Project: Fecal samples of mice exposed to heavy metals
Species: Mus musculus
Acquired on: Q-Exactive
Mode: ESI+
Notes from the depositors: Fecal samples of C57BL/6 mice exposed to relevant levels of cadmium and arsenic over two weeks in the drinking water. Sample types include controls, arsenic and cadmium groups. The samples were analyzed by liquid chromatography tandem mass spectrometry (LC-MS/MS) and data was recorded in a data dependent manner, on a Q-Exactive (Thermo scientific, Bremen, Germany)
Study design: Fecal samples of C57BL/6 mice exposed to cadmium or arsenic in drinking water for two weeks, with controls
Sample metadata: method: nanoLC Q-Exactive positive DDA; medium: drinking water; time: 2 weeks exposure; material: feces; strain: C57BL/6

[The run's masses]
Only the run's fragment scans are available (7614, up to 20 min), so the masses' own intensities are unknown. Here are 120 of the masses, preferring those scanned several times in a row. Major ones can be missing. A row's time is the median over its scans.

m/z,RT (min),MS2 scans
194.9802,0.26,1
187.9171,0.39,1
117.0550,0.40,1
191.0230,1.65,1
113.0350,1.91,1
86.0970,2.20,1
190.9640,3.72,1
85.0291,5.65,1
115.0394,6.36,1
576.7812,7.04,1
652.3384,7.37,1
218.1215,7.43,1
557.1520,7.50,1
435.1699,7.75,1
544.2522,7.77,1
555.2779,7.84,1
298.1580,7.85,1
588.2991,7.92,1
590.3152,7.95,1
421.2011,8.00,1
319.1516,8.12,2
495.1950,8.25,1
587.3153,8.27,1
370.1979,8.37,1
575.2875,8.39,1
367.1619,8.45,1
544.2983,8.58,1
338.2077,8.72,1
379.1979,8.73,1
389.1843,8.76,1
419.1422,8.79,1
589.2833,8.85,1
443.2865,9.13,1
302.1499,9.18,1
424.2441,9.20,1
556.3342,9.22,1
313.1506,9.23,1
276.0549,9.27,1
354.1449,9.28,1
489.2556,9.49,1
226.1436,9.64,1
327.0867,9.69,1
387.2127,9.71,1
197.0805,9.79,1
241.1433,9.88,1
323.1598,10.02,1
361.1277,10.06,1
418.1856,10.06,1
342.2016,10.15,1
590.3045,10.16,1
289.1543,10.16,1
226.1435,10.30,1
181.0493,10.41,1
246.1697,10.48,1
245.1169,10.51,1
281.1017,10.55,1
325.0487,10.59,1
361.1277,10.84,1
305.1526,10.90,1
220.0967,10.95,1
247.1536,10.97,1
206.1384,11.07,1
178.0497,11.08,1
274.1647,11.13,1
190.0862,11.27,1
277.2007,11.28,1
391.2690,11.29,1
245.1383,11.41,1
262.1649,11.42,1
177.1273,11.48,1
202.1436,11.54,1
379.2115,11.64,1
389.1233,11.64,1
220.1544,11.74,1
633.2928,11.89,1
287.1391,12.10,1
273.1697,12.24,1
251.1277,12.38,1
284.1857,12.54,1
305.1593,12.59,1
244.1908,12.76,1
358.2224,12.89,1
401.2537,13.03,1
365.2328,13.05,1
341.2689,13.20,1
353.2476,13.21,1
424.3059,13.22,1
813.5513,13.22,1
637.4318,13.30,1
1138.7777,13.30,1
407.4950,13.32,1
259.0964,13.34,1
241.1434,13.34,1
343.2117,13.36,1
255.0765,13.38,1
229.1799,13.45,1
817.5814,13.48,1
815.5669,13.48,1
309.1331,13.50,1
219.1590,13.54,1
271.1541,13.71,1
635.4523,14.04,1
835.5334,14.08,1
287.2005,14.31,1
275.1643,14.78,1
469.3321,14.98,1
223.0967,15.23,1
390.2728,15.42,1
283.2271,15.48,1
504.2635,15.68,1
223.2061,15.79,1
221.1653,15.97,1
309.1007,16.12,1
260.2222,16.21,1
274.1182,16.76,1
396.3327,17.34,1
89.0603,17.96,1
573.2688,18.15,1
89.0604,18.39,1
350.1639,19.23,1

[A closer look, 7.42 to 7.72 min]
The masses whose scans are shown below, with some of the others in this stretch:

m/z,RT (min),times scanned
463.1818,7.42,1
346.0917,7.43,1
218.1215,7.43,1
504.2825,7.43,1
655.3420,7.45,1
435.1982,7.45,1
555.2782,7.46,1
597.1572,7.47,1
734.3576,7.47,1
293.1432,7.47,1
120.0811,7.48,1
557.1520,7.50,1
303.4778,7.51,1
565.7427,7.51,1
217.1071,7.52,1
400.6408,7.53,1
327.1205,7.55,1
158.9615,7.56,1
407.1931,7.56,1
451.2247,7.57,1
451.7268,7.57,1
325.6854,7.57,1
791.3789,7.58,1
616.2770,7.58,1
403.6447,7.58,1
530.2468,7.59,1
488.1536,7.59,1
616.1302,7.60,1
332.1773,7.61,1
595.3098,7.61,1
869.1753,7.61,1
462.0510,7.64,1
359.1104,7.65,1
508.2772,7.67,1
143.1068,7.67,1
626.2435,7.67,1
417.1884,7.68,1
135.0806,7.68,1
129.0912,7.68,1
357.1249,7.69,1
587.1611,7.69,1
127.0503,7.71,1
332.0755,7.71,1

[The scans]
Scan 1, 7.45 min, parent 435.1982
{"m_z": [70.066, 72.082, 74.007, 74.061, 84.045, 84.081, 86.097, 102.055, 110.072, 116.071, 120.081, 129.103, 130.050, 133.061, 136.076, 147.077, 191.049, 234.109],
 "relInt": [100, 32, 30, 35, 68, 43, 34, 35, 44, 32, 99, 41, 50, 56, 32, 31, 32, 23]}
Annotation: Low-mass fragments fit 147.077 C5H11N2O3+, 130.050 C5H8NO3+, 120.081 C8H10N+, 116.071 C5H10NO2+, 102.055 C4H8NO2+, 86.097 C5H12N+, 84.081 C5H10N+, 84.045 C4H6NO+, 74.061 C3H8NO+, 72.082 C4H10N+, 70.066 C4H8N+. Often a marker: 120.081 (phenylalanine immonium), 86.097 (leucine or isoleucine immonium), 84.081 (lysine or pipecolate immonium); isomers are possible. Candidate ion formulas, none certain: C18H31N2O10+, score 0.46.

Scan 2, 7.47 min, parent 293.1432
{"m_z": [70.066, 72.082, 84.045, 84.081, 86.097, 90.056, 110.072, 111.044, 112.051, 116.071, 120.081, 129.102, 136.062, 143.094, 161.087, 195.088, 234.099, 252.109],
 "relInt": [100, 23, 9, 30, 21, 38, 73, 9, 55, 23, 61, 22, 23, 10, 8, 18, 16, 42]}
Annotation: Low-mass fragments fit 120.081 C8H10N+, 112.051 C4H6N3O+, 90.056 C3H8NO2+, 86.097 C5H12N+, 84.081 C5H10N+, 84.045 C4H6NO+, 72.082 C4H10N+, 70.066 C4H8N+. Often a marker: 120.081 (phenylalanine immonium), 86.097 (leucine or isoleucine immonium), 84.081 (lysine or pipecolate immonium); isomers are possible. Candidate ion formulas, none certain: C14H21N4OS+, score 0.10.

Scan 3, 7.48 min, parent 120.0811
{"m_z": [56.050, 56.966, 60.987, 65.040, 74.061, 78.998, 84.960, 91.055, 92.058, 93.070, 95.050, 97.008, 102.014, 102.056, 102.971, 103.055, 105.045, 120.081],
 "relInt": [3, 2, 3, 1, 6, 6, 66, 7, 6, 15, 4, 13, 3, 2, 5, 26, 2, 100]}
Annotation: The ion is C8H10N+.

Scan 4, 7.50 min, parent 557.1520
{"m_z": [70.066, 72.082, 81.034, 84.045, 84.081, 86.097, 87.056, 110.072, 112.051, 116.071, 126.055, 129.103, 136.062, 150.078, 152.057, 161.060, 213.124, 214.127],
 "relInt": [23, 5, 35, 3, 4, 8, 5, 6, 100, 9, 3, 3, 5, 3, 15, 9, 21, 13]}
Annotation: Low-mass fragments fit 116.071 C5H10NO2+, 86.097 C5H12N+, 81.034 C5H5O+, 70.066 C4H8N+. Often a marker: 70.066 (proline immonium); isomers are possible.

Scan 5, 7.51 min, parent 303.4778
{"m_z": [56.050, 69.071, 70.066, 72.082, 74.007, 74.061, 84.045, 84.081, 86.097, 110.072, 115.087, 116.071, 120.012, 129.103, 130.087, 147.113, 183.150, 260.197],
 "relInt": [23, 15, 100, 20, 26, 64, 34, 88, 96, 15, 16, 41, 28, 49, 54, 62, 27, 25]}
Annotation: Low-mass fragments fit 86.097 C5H12N+, 84.081 C5H10N+, 84.045 C4H6NO+, 74.061 C3H8NO+, 72.082 C4H10N+, 70.066 C4H8N+, 69.071 C5H9+, 56.050 C3H6N+. Often a marker: 86.097 (leucine or isoleucine immonium), 84.081 (lysine or pipecolate immonium), 84.045 (glutamate or glutamine fragment); isomers are possible.

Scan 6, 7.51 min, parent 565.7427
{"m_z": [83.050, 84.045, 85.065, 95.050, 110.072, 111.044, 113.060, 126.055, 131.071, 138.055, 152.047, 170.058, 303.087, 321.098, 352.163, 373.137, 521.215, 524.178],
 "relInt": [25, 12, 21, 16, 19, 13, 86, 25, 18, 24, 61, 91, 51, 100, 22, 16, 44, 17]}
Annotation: Low-mass fragments fit 95.050 C6H7O+, 85.065 C5H9O+, 84.045 C4H6NO+, 83.050 C5H7O+.

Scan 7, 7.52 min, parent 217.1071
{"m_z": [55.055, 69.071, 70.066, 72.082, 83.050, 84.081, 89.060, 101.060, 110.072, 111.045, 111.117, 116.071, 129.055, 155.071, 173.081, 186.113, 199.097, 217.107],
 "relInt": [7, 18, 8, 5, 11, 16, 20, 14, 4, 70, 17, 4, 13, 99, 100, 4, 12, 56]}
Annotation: Precursor loses H2O to 199.097. Low-mass fragments fit 111.117 C8H15+, 101.060 C5H9O2+, 89.060 C4H9O2+, 84.081 C5H10N+, 83.050 C5H7O+, 70.066 C4H8N+, 69.071 C5H9+, 55.055 C4H7+. Often a marker: 89.060 (polyethylene glycol unit), 84.081 (lysine or pipecolate immonium); isomers are possible.

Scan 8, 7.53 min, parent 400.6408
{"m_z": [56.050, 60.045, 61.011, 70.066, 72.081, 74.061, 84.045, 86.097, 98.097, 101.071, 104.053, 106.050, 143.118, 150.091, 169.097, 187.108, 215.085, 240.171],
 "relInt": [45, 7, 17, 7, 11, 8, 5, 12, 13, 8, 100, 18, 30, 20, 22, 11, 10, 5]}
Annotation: Low-mass fragments fit 106.050 C3H8NO3+, 101.071 C4H9N2O+, 98.097 C6H12N+, 86.097 C5H12N+, 74.061 C3H8NO+, 72.081 C4H10N+, 70.066 C4H8N+, 60.045 C2H6NO+, 56.050 C3H6N+.

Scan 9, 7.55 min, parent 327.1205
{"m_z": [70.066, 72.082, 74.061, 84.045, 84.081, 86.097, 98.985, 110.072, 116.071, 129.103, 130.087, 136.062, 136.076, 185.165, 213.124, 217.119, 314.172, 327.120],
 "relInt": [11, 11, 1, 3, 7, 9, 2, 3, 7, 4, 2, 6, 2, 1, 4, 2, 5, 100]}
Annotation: Low-mass fragments fit 116.071 C5H10NO2+, 86.097 C5H12N+, 84.081 C5H10N+, 84.045 C4H6NO+, 74.061 C3H8NO+, 72.082 C4H10N+, 70.066 C4H8N+. Often a marker: 86.097 (leucine or isoleucine immonium), 84.081 (lysine or pipecolate immonium), 84.045 (glutamate or glutamine fragment); isomers are possible.

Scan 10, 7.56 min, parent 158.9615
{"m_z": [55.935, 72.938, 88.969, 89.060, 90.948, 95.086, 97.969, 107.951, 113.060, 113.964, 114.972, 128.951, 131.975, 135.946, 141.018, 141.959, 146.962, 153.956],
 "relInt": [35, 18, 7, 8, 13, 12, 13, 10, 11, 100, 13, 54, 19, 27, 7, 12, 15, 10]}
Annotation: Reads as salt cluster ion.

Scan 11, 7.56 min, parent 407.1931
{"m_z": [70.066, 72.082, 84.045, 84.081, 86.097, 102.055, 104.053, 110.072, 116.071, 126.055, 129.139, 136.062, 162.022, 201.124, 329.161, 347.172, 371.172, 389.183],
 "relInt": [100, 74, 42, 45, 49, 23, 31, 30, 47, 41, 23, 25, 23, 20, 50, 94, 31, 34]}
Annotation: Precursor loses H2O to 389.183, 2 H2O to 371.172, C2H4O2 to 347.172. Low-mass fragments fit 129.139 C7H17N2+, 116.071 C5H10NO2+, 102.055 C4H8NO2+, 86.097 C5H12N+, 84.081 C5H10N+, 84.045 C4H6NO+, 72.082 C4H10N+, 70.066 C4H8N+. Often a marker: 86.097 (leucine or isoleucine immonium), 84.081 (lysine or pipecolate immonium), 84.045 (glutamate or glutamine fragment); isomers are possible. Candidate ion formulas, none certain: C19H27N4O6+, score 0.40.

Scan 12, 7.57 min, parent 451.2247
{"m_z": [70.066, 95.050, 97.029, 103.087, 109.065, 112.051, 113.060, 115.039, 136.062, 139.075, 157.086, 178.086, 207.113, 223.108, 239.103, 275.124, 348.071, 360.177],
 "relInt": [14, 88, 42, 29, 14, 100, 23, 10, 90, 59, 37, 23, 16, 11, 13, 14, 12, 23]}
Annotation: Low-mass fragments fit 115.039 C5H7O3+, 112.051 C4H6N3O+, 103.087 C4H11N2O+, 95.050 C6H7O+, 70.066 C4H8N+.

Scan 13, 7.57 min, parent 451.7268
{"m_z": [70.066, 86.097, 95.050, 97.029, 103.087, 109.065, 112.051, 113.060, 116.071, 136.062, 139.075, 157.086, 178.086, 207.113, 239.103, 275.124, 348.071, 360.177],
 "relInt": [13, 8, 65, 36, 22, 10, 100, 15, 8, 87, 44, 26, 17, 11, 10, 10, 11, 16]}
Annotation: Low-mass fragments fit 116.071 C5H10NO2+, 113.060 C6H9O2+, 112.051 C4H6N3O+, 103.087 C4H11N2O+, 97.029 C5H5O2+, 95.050 C6H7O+, 86.097 C5H12N+, 70.066 C4H8N+.

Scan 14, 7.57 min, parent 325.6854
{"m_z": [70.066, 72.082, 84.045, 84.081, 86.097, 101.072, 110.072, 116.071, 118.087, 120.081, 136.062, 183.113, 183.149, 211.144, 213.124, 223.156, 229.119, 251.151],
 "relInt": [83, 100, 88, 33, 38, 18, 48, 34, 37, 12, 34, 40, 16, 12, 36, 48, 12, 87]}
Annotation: Low-mass fragments fit 120.081 C8H10N+, 118.087 C5H12NO2+, 116.071 C5H10NO2+, 101.072 C4H9N2O+, 86.097 C5H12N+, 84.081 C5H10N+, 84.045 C4H6NO+, 72.082 C4H10N+, 70.066 C4H8N+. Often a marker: 86.097 (leucine or isoleucine immonium), 84.081 (lysine or pipecolate immonium), 84.045 (glutamate or glutamine fragment); isomers are possible.

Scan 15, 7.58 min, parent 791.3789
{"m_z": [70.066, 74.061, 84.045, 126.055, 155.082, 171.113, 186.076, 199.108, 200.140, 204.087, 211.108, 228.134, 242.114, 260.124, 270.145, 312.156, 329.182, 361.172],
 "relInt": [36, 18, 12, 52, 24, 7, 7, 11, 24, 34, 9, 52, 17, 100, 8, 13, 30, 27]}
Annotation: Low-mass fragments fit 84.045 C4H6NO+, 74.061 C3H8NO+, 70.066 C4H8N+. Often a marker: 70.066 (proline immonium); isomers are possible.

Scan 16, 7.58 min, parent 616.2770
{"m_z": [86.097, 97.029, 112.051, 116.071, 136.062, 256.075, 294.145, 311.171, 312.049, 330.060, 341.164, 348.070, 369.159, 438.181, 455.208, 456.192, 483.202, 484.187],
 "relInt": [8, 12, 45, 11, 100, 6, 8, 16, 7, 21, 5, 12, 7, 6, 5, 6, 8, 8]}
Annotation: Likely formula C25H41N7O9S ([M+H]+, ion C25H42N7O9S+). This scan alone may not settle the call.
Fragment ions:
  86.097 = C5H12N+
  97.029 = C5H5O2+
  112.051 = C4H6N3O+
  116.071 = C5H10NO2+

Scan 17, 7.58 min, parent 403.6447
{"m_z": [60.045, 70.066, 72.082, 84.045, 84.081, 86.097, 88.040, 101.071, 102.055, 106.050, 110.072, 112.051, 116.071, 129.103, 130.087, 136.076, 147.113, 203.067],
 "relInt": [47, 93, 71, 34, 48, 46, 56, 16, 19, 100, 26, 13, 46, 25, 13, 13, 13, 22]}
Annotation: Low-mass fragments fit 147.113 C6H15N2O2+, 116.071 C5H10NO2+, 106.050 C3H8NO3+, 102.055 C4H8NO2+, 101.071 C4H9N2O+, 88.040 C3H6NO2+, 86.097 C5H12N+, 84.081 C5H10N+, 84.045 C4H6NO+, 72.082 C4H10N+, 70.066 C4H8N+, 60.045 C2H6NO+. Often a marker: 86.097 (leucine or isoleucine immonium), 84.081 (lysine or pipecolate immonium), 84.045 (glutamate or glutamine fragment); isomers are possible.

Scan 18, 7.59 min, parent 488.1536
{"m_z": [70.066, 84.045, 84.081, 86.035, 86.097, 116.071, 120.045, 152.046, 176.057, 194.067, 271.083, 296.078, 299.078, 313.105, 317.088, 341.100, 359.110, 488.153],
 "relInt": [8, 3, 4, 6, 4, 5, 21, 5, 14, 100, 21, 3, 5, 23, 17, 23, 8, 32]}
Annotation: Tentative composition C20H22N7O8+.
Fragment ions:
  70.066 = C4H8N+
  84.081 = C5H10N+
  116.071 = C5H10NO2+
  120.045 = C7H6NO+
  152.046 = C6H6N3O2+
  317.088 = C14H13N4O5+
  359.110 = C15H15N6O5+
  488.153 = C20H22N7O8+ precursor

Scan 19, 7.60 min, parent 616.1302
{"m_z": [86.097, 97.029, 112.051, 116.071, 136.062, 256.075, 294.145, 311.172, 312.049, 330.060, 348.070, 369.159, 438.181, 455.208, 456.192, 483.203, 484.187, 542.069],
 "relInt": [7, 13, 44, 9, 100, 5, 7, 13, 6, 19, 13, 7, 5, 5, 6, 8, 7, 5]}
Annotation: Low-mass fragments fit 116.071 C5H10NO2+, 112.051 C4H6N3O+, 97.029 C5H5O2+, 86.097 C5H12N+.

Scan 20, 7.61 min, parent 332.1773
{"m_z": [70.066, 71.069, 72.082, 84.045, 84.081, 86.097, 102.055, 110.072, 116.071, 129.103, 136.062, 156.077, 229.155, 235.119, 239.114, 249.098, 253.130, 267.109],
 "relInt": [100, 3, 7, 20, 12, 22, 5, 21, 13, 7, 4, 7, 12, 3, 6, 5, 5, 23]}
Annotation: Low-mass fragments fit 116.071 C5H10NO2+, 110.072 C5H8N3+, 102.055 C4H8NO2+, 86.097 C5H12N+, 84.081 C5H10N+, 84.045 C4H6NO+, 72.082 C4H10N+, 70.066 C4H8N+. Often a marker: 110.072 (histidine immonium), 86.097 (leucine or isoleucine immonium), 84.045 (glutamate or glutamine fragment); isomers are possible.

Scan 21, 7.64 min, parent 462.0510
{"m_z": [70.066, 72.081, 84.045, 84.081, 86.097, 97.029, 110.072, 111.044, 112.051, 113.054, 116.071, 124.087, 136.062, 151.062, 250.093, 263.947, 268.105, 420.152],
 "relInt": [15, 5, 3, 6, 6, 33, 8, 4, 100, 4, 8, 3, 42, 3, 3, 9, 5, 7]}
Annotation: Low-mass fragments fit 116.071 C5H10NO2+, 112.051 C4H6N3O+, 97.029 C5H5O2+, 86.097 C5H12N+, 84.081 C5H10N+, 70.066 C4H8N+.

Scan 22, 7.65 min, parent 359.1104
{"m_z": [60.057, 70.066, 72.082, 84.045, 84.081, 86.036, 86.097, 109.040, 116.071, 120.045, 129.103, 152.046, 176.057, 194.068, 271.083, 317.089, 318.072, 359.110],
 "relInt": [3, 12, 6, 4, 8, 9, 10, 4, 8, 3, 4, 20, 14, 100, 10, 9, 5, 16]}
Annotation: Low-mass fragments fit 152.046 C6H6N3O2+, 116.071 C5H10NO2+, 86.097 C5H12N+, 84.081 C5H10N+, 72.082 C4H10N+, 70.066 C4H8N+. Candidate ion formulas, none certain: C15H15N6O5+, score 0.26.

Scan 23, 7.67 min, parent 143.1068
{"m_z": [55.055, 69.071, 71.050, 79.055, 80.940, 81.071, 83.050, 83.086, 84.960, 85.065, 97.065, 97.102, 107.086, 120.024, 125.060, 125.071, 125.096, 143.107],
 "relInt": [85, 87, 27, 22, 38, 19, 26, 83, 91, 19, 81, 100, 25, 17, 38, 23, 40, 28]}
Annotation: Likely formula C8H14O2 ([M+H]+, ion C8H15O2+).
Fragment ions:
  55.055 = C4H7+ (C4H8O2 lost)
  69.071 = C5H9+ (C3H6O2 lost)
  71.050 = C4H7O+ (C4H8O lost)
  79.055 = C6H7+
  81.071 = C6H9+ (C2H6O2 lost)
  83.050 = C5H7O+ (C3H8O lost)
  83.086 = C6H11+ (C2H4O2 lost)
  85.065 = C5H9O+ (C3H6O lost)
  97.065 = C6H9O+ (C2H6O lost)
  97.102 = C7H13+ (CH2O2 lost)
  107.086 = C8H11+ (2 H2O lost)
  125.096 = C8H13O+ (H2O lost)
  143.107 = C8H15O2+ precursor

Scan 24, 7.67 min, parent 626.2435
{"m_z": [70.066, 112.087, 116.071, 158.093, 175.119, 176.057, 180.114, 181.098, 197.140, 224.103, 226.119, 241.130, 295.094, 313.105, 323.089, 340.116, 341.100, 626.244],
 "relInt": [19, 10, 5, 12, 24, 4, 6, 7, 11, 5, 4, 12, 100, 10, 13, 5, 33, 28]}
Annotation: Likely formula C26H31N11O8 ([M+H]+, ion C26H32N11O8+). Class: Carboxylic acids and derivatives.
Fragment ions:
  70.066 = C4H8N+
  112.087 = C5H10N3+
  116.071 = C5H10NO2+
  158.093 = C6H12N3O2+
  175.119 = C6H15N4O2+
  180.114 = C9H14N3O+
  181.098 = C9H13N2O2+
  197.140 = C9H17N4O+
  224.103 = C10H14N3O3+
  226.119 = C10H16N3O3+
  626.244 = C26H32N11O8+ precursor
Structure candidates for C26H31N11O8 [M+H]+, most likely first:
  N=C(N)NCCCC(NC(=O)CCC(NC(=O)c1ccc(N(C=O)Cc2cnc3nc(N)[nH]c(=O)c3n2)cc1)C(=O)O)C(=O)O (in silico), p=0.15
  something else, p=0.85

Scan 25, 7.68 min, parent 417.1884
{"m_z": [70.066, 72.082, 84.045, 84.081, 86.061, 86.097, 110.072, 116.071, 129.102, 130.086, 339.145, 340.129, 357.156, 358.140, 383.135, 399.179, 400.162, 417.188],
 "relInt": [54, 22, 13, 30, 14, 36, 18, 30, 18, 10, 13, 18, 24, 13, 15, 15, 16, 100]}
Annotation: Precursor loses NH3 to 400.162, H2O to 399.179. Candidate ion formulas, none certain: C18H29N2O9+, score 0.52; C19H25N6O5+, score 0.41. The first would be C18H28N2O9 as [M+H]+. Assuming C18H29N2O9+: fragments: 400.162 C18H26NO9+, 399.179 C18H27N2O8+, 357.156 C17H25O8+, 339.145 C17H23O7+, 130.086 C6H12NO2+, 129.102 C6H13N2O+, 116.071 C5H10NO2+, 86.097 C5H12N+, 86.061 C4H8NO+, 84.081 C5H10N+, 84.045 C4H6NO+, 72.082 C4H10N+, 70.066 C4H8N+.

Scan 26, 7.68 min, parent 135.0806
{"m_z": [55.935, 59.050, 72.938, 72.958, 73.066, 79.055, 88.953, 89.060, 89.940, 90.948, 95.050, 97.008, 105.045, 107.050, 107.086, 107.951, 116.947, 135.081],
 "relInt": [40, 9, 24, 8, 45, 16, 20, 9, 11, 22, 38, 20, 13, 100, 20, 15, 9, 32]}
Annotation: The ion is C9H11O+.

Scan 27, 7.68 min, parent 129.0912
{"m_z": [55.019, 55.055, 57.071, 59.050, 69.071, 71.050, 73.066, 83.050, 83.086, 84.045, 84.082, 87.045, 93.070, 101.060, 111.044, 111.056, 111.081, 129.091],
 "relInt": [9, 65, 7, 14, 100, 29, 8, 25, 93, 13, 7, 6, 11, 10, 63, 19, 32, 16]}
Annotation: Likely formula C7H12O2 ([M+H]+, ion C7H13O2+).
Fragment ions:
  55.019 = C3H3O+ (C4H10O lost)
  55.055 = C4H7+ (C3H6O2 lost)
  57.071 = C4H9+ (C3H4O2 lost)
  59.050 = C3H7O+ (C4H6O lost)
  69.071 = C5H9+ (C2H4O2 lost)
  71.050 = C4H7O+ (C3H6O lost)
  73.066 = C4H9O+ (C3H4O lost)
  83.050 = C5H7O+ (C2H6O lost)
  83.086 = C6H11+ (CH2O2 lost)
  87.045 = C4H7O2+ (C3H6 lost)
  93.070 = C7H9+ (2 H2O lost)
  101.060 = C5H9O2+ (C2H4 lost)
  111.081 = C7H11O+ (H2O lost)
  129.091 = C7H13O2+ precursor

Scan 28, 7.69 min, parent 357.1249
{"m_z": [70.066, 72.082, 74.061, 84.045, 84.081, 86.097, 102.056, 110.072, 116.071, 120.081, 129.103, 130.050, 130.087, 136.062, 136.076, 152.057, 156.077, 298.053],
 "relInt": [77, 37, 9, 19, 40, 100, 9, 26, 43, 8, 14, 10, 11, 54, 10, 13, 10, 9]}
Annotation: Low-mass fragments fit 156.077 C6H10N3O2+, 130.050 C5H8NO3+, 120.081 C8H10N+, 116.071 C5H10NO2+, 102.056 C4H8NO2+, 86.097 C5H12N+, 84.081 C5H10N+, 84.045 C4H6NO+, 74.061 C3H8NO+, 72.082 C4H10N+, 70.066 C4H8N+. Often a marker: 86.097 (leucine or isoleucine immonium), 84.081 (lysine or pipecolate immonium), 84.045 (glutamate or glutamine fragment); isomers are possible.

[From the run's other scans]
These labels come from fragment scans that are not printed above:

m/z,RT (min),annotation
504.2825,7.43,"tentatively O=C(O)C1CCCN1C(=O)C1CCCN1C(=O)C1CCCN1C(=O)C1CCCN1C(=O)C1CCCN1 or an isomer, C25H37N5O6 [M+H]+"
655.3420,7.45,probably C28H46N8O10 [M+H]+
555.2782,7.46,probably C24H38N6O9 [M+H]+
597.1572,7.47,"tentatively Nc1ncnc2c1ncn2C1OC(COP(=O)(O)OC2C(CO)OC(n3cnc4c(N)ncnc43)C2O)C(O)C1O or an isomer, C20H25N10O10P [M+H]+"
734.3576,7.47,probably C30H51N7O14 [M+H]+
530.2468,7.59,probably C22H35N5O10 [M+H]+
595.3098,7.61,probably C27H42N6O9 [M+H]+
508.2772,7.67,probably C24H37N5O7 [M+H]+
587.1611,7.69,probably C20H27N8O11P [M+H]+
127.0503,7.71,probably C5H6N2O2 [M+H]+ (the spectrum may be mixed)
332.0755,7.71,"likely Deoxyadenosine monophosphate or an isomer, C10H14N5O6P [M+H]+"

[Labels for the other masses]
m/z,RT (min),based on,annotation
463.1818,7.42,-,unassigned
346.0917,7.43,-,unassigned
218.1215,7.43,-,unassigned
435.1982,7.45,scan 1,unassigned
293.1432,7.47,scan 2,unassigned
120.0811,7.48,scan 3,probably C8H10N+
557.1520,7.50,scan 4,unassigned
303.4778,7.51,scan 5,unassigned
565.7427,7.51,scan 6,unassigned
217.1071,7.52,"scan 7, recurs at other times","unassigned (perhaps background, or a peak's tail)"
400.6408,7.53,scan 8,unassigned
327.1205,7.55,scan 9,unassigned
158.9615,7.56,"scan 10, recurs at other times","probably a salt cluster ion (perhaps background, or a peak's tail)"
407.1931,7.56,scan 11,unassigned
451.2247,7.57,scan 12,unassigned
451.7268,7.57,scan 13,unassigned
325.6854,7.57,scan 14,unassigned
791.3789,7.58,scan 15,unassigned
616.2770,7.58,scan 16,probably C25H41N7O9S [M+H]+
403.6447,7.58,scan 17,unassigned
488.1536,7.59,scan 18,tentatively C20H22N7O8+
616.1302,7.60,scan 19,unassigned
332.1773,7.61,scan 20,unassigned
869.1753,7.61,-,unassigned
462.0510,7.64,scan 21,unassigned
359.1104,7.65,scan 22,unassigned
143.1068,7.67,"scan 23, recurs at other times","probably C8H14O2 [M+H]+ (perhaps background, or a peak's tail)"
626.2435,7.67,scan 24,probably C26H31N11O8 [M+H]+
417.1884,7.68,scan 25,unassigned
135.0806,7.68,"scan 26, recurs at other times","probably C9H11O+ (perhaps background, or a peak's tail)"
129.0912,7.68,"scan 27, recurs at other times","probably C7H12O2 [M+H]+ (perhaps background, or a peak's tail)"
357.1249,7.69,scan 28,unassigned